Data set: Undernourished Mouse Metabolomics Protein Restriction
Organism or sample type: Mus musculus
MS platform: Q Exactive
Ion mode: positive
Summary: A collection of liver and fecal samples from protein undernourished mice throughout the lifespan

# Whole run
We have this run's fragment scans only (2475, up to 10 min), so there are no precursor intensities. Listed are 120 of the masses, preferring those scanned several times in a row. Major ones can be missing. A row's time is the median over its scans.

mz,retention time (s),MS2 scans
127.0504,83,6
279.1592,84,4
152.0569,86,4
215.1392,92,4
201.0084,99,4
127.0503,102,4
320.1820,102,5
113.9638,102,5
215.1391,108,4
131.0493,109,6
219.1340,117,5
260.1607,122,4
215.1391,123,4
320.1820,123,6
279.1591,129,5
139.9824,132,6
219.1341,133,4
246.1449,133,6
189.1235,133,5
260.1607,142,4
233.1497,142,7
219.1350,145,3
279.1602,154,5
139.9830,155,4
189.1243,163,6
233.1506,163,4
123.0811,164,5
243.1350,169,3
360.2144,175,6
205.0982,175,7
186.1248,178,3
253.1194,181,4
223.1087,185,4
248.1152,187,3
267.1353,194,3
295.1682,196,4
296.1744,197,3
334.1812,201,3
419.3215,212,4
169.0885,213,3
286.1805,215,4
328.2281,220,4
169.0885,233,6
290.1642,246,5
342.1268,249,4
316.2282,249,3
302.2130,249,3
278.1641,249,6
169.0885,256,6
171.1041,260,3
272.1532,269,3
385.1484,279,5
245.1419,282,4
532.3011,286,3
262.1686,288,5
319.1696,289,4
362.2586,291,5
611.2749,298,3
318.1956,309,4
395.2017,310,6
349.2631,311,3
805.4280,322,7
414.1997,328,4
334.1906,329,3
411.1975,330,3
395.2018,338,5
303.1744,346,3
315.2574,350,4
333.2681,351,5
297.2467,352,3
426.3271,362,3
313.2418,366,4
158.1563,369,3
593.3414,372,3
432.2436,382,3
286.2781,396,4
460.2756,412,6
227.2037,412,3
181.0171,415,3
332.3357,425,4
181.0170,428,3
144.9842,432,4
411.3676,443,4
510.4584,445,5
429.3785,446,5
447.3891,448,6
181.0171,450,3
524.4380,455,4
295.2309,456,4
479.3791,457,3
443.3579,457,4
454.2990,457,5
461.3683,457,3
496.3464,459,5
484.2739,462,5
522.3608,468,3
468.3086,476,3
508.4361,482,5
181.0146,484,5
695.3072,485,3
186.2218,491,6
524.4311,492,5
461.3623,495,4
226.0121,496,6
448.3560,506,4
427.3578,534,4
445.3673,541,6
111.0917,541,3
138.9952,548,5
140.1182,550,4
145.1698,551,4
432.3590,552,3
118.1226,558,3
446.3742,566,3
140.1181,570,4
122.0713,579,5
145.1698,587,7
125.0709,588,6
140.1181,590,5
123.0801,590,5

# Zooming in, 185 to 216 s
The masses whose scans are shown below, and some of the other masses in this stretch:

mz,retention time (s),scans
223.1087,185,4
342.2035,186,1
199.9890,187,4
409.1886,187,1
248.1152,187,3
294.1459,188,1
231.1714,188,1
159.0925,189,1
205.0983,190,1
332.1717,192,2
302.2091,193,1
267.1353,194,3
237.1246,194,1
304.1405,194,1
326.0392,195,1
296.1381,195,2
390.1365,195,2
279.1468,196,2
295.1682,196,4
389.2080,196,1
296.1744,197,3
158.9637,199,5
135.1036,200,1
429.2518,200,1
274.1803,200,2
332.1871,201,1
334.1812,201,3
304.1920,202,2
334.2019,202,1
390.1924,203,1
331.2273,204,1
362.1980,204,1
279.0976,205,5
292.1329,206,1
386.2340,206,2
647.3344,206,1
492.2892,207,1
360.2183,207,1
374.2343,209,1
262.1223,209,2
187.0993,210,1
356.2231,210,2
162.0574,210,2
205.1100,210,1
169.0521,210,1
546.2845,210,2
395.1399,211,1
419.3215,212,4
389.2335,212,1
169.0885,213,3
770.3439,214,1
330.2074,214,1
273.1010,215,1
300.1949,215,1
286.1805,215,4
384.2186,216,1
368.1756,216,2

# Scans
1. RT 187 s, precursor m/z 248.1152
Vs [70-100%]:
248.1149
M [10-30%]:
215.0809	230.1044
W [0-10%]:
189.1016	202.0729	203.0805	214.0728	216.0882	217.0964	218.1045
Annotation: Likely formula C11H13N5O2 ([M+H]+, ion C11H14N5O2+). Estimated probability 0.77.
Ranked candidates for C11H13N5O2 [M+H]+:
  CC(CO)c1cn2c3nc[nH]c3c(=O)n(C)c2n1 (in silico) 0.17
  other 0.83
Peak formulas, by exact mass:
  m/z 202.0729 C9H8N5O+ (loss of C2H6O)
  m/z 214.0728 C10H8N5O+
  m/z 218.1045 C10H12N5O+ (loss of CH2O)
  m/z 230.1044 C11H12N5O+ (loss of H2O)
  m/z 248.1149 C11H14N5O2+ precursor

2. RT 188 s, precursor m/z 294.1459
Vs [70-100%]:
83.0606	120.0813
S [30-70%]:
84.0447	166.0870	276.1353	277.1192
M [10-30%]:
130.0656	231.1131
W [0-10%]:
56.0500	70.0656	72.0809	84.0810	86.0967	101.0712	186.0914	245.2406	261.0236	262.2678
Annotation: Tentatively Gln-Phe, NC(=O)CCC(N)C(=O)NC(Cc1ccccc1)C(=O)O or a related isomer (C14H19N3O4, [M+H]+). Estimated probability 0.69.
Peak formulas, by exact mass:
  m/z 56.0500 C3H6N+
  m/z 70.0656 C4H8N+
  m/z 72.0809 C4H10N+
  m/z 83.0606 C4H7N2+
  m/z 84.0447 C4H6NO+
  m/z 84.0810 C5H10N+
  m/z 86.0967 C5H12N+
  m/z 101.0712 C4H9N2O+
  m/z 120.0813 C8H10N+
  m/z 130.0656 C9H8N+
  m/z 166.0870 C9H12NO2+
  m/z 186.0914 C12H12NO+
  m/z 231.1131 C13H15N2O2+ (loss of CH5NO2)
  m/z 276.1353 C14H18N3O3+ (loss of H2O)
  m/z 277.1192 C14H17N2O4+ (loss of NH3)

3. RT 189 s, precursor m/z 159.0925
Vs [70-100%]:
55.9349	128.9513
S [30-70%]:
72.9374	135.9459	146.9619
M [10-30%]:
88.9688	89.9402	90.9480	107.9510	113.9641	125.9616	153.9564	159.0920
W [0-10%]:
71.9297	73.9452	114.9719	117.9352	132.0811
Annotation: Likely inorganic or metal-containing ion. Estimated probability 0.80.

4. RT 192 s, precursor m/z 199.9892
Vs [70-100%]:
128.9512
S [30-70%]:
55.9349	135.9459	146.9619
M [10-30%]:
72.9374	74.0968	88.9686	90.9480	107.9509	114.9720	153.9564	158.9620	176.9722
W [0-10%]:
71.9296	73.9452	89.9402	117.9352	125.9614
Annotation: Likely inorganic or metal-containing ion. Estimated probability 0.80.

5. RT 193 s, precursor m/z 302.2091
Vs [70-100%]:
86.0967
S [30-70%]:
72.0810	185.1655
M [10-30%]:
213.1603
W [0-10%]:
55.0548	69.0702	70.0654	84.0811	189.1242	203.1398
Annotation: Tentatively Ile-Val-Ala, CCC(C)C(N)C(=O)NC(C(=O)NC(C)C(=O)O)C(C)C or a related isomer (C14H27N3O4, [M+H]+). Estimated probability 0.51. Class: Polypeptides.
Ranked candidates for C14H27N3O4 [M+H]+:
  Ile-Val-Ala, CCC(C)C(N)C(=O)NC(C(=O)NC(C)C(=O)O)C(C)C 0.24
  Val-Ile-Ala, CCC(C)C(NC(=O)C(N)C(C)C)C(=O)NC(C)C(=O)O 0.04
  Leu-Val-Ala, CC(C)CC(N)C(=O)NC(C(=O)NC(C)C(=O)O)C(C)C 0.03
  other 0.69
Peak formulas, by exact mass:
  m/z 69.0702 C5H9+
  m/z 70.0654 C4H8N+
  m/z 72.0810 C4H10N+
  m/z 86.0967 C5H12N+
  m/z 185.1655 C10H21N2O+
  m/z 189.1242 C8H17N2O3+
  m/z 203.1398 C9H19N2O3+ (loss of C5H9NO)
  m/z 213.1603 C11H21N2O2+ (loss of C3H7NO2)

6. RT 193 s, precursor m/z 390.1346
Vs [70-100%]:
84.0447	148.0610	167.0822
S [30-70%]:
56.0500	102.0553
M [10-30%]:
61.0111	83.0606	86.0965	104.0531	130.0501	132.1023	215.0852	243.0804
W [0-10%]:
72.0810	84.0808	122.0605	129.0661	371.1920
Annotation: Ion formula C15H24N3O7S+; adduct and structure open. This scan alone may not settle the call. Estimated probability 0.94.
Ranked candidates:
  Glu-Met-Glu, CSCCC(NC(=O)C(N)CCC(=O)O)C(=O)NC(CCC(=O)O)C(=O)O as [M+H-H2O]+ 0.19
  CSCCC(NC(=O)C1CCC(=O)N1)C(=O)NC(CCC(=O)O)C(=O)O as [M+H]+ (in silico) 0.11
  other 0.70
Peak formulas, by exact mass:
  m/z 56.0500 C3H6N+
  m/z 61.0111 C2H5S+
  m/z 72.0810 C4H10N+
  m/z 83.0606 C4H7N2+
  m/z 84.0447 C4H6NO+
  m/z 84.0808 C5H10N+
  m/z 86.0965 C5H12N+
  m/z 102.0553 C4H8NO2+
  m/z 104.0531 C4H10NS+
  m/z 122.0605 C7H8NO+
  m/z 129.0661 C5H9N2O2+
  m/z 130.0501 C5H8NO3+
  m/z 132.1023 C6H14NO2+
  m/z 148.0610 C5H10NO4+
  m/z 167.0822 C8H11N2O2+
  m/z 215.0852 C9H15N2O2S+
  m/z 243.0804 C10H15N2O3S+

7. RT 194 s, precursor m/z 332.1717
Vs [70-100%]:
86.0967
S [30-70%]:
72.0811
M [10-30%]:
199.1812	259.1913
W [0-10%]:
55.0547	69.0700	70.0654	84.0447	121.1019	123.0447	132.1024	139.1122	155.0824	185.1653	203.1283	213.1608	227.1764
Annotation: Best ion formula, uncertain: C15H26NO7+. This ion alone may not settle the call. Estimated probability 0.52.
Peak formulas, by exact mass:
  m/z 55.0547 C4H7+
  m/z 69.0700 C5H9+
  m/z 72.0811 C4H10N+
  m/z 84.0447 C4H6NO+
  m/z 86.0967 C5H12N+
  m/z 121.1019 C9H13+
  m/z 123.0447 C7H7O2+
  m/z 132.1024 C6H14NO2+
  m/z 139.1122 C9H15O+
  m/z 203.1283 C10H19O4+

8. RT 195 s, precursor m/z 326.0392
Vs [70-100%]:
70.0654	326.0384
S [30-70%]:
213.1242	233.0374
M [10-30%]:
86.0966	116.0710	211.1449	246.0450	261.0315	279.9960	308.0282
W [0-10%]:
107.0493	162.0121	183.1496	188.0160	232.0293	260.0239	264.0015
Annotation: Likely Urothion, CSc1c(C(O)CO)sc2nc3nc(N)[nH]c(=O)c3nc12 (C11H11N5O3S2, [M+H]+). Estimated probability 0.70.
Ranked candidates for C11H11N5O3S2 [M+H]+:
  Urothion, CSc1c(C(O)CO)sc2nc3nc(N)[nH]c(=O)c3nc12 0.70
  other 0.30
Peak formulas, by exact mass:
  m/z 70.0654 C4H8N+
  m/z 107.0493 C7H7O+
  m/z 162.0121 C7H4N3S+
  m/z 232.0293 C9H6N5OS+ (loss of C2H6O2S)
  m/z 246.0450 C10H8N5OS+ (loss of CH4O2S)
  m/z 260.0239 C10H6N5O2S+
  m/z 264.0015 C9H6N5OS2+ from *c1sc2nc3nc(N)[nH]c(=O)c3nc2c1SC
  m/z 279.9960 C9H6N5O2S2+ (loss of C2H6O)
  m/z 308.0282 C11H10N5O2S2+ (loss of H2O)
  m/z 326.0384 C11H12N5O3S2+ precursor

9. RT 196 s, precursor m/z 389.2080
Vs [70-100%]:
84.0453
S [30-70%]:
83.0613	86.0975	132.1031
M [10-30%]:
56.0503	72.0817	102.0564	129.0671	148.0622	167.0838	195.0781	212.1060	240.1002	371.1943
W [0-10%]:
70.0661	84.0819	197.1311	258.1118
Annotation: Candidate ion formulas, none certain: C21H29N2O5+ 0.73. Top candidate: [M+H]+ of C21H28N2O5. Assuming C21H29N2O5+: peaks explained: 371.1943 C21H27N2O4+, 258.1118 C15H16NO3+, 240.1002 C15H14NO2+, 212.1060 C14H14NO+, 197.1311 C15H17+, 195.0781 C9H11N2O3+, 132.1031 C6H14NO2+, 129.0671 C5H9N2O2+, 86.0975 C5H12N+, 84.0819 C5H10N+, 84.0453 C4H6NO+, 83.0613 C4H7N2+, 72.0817 C4H10N+, 70.0661 C4H8N+, 56.0503 C3H6N+.

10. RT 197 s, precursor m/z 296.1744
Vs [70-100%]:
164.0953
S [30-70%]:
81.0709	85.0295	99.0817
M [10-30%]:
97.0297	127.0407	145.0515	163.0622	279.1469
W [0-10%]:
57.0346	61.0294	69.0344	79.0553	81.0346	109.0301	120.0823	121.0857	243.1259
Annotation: Mass differences fit NH3 to 279.1469. By mass alone: 99.0817 C6H11O+, 85.0295 C4H5O2+, 81.0709 C6H9+, 69.0344 C4H5O+, 61.0294 C2H5O2+.

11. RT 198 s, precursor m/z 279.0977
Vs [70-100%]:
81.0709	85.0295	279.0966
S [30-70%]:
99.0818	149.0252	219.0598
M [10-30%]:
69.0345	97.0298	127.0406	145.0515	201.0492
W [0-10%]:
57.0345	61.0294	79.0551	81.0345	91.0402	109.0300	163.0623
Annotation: Candidate ion formulas, none certain: C13H15N2O5+ 0.76. Top candidate: [M+H]+ of C13H14N2O5. Assuming C13H15N2O5+: fragment formulas: 201.0492 C7H9N2O5+, 99.0818 C6H11O+, 97.0298 C5H5O2+, 91.0402 C3H7O3+, 85.0295 C4H5O2+, 81.0709 C6H9+, 81.0345 C5H5O+, 79.0551 C6H7+, 69.0345 C4H5O+, 61.0294 C2H5O2+, 57.0345 C3H5O+. Mass differences fit C6H6 to 201.0492.

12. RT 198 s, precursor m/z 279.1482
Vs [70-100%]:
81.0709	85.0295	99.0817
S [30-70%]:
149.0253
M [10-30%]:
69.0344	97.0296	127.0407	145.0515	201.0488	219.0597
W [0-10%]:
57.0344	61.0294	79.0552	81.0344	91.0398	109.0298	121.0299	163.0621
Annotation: By mass alone: 99.0817 C6H11O+, 85.0295 C4H5O2+, 81.0709 C6H9+, 79.0552 C6H7+, 69.0344 C4H5O+, 61.0294 C2H5O2+.

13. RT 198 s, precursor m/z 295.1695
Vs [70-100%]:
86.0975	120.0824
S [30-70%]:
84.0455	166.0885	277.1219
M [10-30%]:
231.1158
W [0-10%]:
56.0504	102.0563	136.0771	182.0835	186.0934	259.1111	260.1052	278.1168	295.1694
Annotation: By mass alone: 102.0563 C4H8NO2+, 86.0975 C5H12N+, 84.0455 C4H6NO+.

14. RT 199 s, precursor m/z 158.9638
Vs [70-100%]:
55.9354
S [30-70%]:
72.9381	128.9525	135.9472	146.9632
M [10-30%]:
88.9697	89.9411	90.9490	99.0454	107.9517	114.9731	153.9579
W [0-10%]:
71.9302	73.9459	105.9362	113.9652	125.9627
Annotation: Likely salt cluster ion. Estimated probability 0.80.

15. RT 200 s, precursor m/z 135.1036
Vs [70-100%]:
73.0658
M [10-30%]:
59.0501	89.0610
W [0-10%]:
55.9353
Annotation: Mass differences fit C2H6O to 89.0610. By mass alone: 89.0610 C4H9O2+, 73.0658 C4H9O+, 59.0501 C3H7O+.

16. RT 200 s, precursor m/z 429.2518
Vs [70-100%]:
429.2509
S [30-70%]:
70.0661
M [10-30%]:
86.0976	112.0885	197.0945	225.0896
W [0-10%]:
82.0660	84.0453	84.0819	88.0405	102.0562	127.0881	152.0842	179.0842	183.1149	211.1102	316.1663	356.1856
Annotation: By mass alone: 102.0562 C4H8NO2+, 88.0405 C3H6NO2+, 86.0976 C5H12N+, 84.0819 C5H10N+, 84.0453 C4H6NO+, 82.0660 C5H8N+, 70.0661 C4H8N+.

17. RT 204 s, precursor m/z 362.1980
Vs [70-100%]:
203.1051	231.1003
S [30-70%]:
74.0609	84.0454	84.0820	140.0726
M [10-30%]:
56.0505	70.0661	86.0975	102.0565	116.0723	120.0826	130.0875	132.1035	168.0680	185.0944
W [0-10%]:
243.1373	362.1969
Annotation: By mass alone: 130.0875 C6H12NO2+, 86.0975 C5H12N+, 84.0820 C5H10N+, 84.0454 C4H6NO+, 74.0609 C3H8NO+, 70.0661 C4H8N+, 56.0505 C3H6N+.

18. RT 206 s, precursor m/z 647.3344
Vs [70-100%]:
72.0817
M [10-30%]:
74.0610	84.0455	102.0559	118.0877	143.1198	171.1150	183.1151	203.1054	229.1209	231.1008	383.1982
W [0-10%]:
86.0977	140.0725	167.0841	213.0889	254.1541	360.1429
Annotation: By mass alone: 102.0559 C4H8NO2+, 86.0977 C5H12N+, 84.0455 C4H6NO+, 74.0610 C3H8NO+, 72.0817 C4H10N+.

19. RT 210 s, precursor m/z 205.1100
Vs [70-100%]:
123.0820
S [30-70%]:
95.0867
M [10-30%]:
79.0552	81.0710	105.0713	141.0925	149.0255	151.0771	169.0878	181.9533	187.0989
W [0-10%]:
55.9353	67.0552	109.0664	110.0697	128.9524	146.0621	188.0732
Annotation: Mass differences fit H2O to 187.0989, 2 H2O to 169.0878, 3 H2O to 151.0771. By mass alone: 95.0867 C7H11+, 81.0710 C6H9+, 67.0552 C5H7+.

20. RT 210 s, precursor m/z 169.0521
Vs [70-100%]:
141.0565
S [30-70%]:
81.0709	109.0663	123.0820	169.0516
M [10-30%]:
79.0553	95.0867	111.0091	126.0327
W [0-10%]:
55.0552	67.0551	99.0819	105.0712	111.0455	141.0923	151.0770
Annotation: Mass differences fit CO to 141.0565. By mass alone: 81.0709 C6H9+, 79.0553 C6H7+, 67.0551 C5H7+.

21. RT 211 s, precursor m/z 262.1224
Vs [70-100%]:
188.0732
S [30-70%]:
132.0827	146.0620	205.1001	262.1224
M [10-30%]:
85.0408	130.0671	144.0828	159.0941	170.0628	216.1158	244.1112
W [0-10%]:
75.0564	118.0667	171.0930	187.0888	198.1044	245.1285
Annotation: Best ion formula, uncertain: C10H20N3O3S+. Estimated probability 0.73.
Peak formulas, by exact mass:
  m/z 85.0408 C3H5N2O+
  m/z 159.0941 C7H15N2S+
  m/z 170.0628 C8H12NOS+ (loss of C2H8N2O2)
  m/z 187.0888 C8H15N2OS+ (loss of C2H5NO2)
  m/z 188.0732 C8H14NO2S+ (loss of C2H6N2O)
  m/z 205.1001 C8H17N2O2S+ (loss of C2H3NO)
  m/z 216.1158 C9H18N3OS+ (loss of CH2O2)
  m/z 244.1112 C10H18N3O2S+ (loss of H2O)
  m/z 262.1224 C10H20N3O3S+ precursor

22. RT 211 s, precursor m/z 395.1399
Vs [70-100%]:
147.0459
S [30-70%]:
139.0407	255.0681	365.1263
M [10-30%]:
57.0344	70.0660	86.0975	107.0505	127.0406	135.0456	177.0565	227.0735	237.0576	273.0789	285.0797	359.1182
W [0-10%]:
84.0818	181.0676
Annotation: Best ion formula, uncertain: C16H24N2NaO8+. This ion alone may not settle the call.

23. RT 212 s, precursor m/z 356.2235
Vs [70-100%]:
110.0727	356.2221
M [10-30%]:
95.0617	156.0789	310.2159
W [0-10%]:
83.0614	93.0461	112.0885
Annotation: Mass differences fit CH2O2 to 310.2159. By mass alone: 95.0617 C5H7N2+, 83.0614 C4H7N2+.

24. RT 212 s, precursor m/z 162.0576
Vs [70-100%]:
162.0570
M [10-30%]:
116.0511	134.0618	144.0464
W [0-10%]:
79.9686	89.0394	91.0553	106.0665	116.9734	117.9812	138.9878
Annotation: Best ion formula, uncertain: C6H12NO2S+. This ion alone may not settle the call.

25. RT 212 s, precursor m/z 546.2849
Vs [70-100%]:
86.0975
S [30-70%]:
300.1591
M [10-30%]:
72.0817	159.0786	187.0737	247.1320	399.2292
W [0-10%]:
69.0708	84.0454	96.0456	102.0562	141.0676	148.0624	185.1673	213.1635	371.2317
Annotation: By mass alone: 102.0562 C4H8NO2+, 86.0975 C5H12N+, 84.0454 C4H6NO+, 72.0817 C4H10N+.

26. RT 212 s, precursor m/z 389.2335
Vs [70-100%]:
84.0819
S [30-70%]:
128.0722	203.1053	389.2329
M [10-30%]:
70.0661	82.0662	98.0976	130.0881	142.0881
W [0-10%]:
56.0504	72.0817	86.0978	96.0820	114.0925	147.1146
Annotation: By mass alone: 98.0976 C6H12N+, 86.0978 C5H12N+, 84.0819 C5H10N+, 82.0662 C5H8N+, 72.0817 C4H10N+, 70.0661 C4H8N+.

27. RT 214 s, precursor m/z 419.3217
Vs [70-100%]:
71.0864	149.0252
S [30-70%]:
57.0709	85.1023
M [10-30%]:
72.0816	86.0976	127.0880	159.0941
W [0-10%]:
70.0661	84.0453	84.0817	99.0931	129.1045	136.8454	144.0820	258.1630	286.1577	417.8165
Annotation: By mass alone: 144.0820 C10H10N+, 127.0880 C6H11N2O+, 86.0976 C5H12N+, 85.1023 C6H13+, 84.0817 C5H10N+, 84.0453 C4H6NO+, 72.0816 C4H10N+, 71.0864 C5H11+, 70.0661 C4H8N+, 57.0709 C4H9+.

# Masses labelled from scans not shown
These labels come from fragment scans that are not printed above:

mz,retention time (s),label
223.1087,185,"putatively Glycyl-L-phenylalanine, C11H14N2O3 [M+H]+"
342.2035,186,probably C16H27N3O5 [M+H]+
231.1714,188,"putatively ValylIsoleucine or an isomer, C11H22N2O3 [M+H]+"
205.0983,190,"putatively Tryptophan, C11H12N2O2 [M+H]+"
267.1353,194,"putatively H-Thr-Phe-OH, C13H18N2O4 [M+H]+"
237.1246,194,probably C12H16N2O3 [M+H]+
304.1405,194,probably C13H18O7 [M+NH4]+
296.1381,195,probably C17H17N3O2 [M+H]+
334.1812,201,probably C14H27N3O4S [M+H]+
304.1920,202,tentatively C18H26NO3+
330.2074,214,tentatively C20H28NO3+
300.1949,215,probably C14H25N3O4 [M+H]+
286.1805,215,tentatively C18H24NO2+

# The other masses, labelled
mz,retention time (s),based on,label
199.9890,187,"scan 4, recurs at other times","probably an inorganic or metal-containing ion (perhaps background, or a peak's tail)"
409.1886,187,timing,probably [2M+H]+ of the molecule that gives 205.0983 (putatively Tryptophan)
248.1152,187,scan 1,probably C11H13N5O2 [M+H]+
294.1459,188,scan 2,"tentatively Gln-Phe or an isomer, C14H19N3O4 [M+H]+"
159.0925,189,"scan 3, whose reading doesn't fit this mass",unknown
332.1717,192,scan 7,tentatively C15H26NO7+
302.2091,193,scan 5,"tentatively Ile-Val-Ala or an isomer, C14H27N3O4 [M+H]+"
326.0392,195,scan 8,"likely Urothion, C11H11N5O3S2 [M+H]+"
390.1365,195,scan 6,probably C15H24N3O7S+
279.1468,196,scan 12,unknown
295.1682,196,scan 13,unknown
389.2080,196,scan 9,unknown
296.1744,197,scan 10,unknown
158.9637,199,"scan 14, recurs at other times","probably a salt cluster ion (perhaps background, or a peak's tail)"
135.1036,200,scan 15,unknown
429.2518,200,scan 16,unknown
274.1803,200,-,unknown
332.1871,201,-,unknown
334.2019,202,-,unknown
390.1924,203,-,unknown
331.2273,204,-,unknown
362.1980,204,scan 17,unknown
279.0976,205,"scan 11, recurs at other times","unknown (perhaps background, or a peak's tail)"
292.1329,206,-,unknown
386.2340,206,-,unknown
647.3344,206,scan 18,unknown
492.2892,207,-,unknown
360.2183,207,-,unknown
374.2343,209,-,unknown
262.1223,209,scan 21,tentatively C10H20N3O3S+
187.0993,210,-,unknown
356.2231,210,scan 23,unknown
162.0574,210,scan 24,tentatively C6H12NO2S+
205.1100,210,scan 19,unknown
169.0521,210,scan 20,unknown
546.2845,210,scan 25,unknown
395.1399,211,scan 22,tentatively C16H24N2NaO8+
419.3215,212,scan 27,unknown
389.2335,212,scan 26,unknown
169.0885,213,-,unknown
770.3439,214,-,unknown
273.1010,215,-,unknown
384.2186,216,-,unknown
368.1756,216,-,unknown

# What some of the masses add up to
- At 190 s, 2 masses probably come from one molecule, putatively Tryptophan (C11H12N2O2): 205.0983 [M+H]+ and 409.1886 [2M+H]+.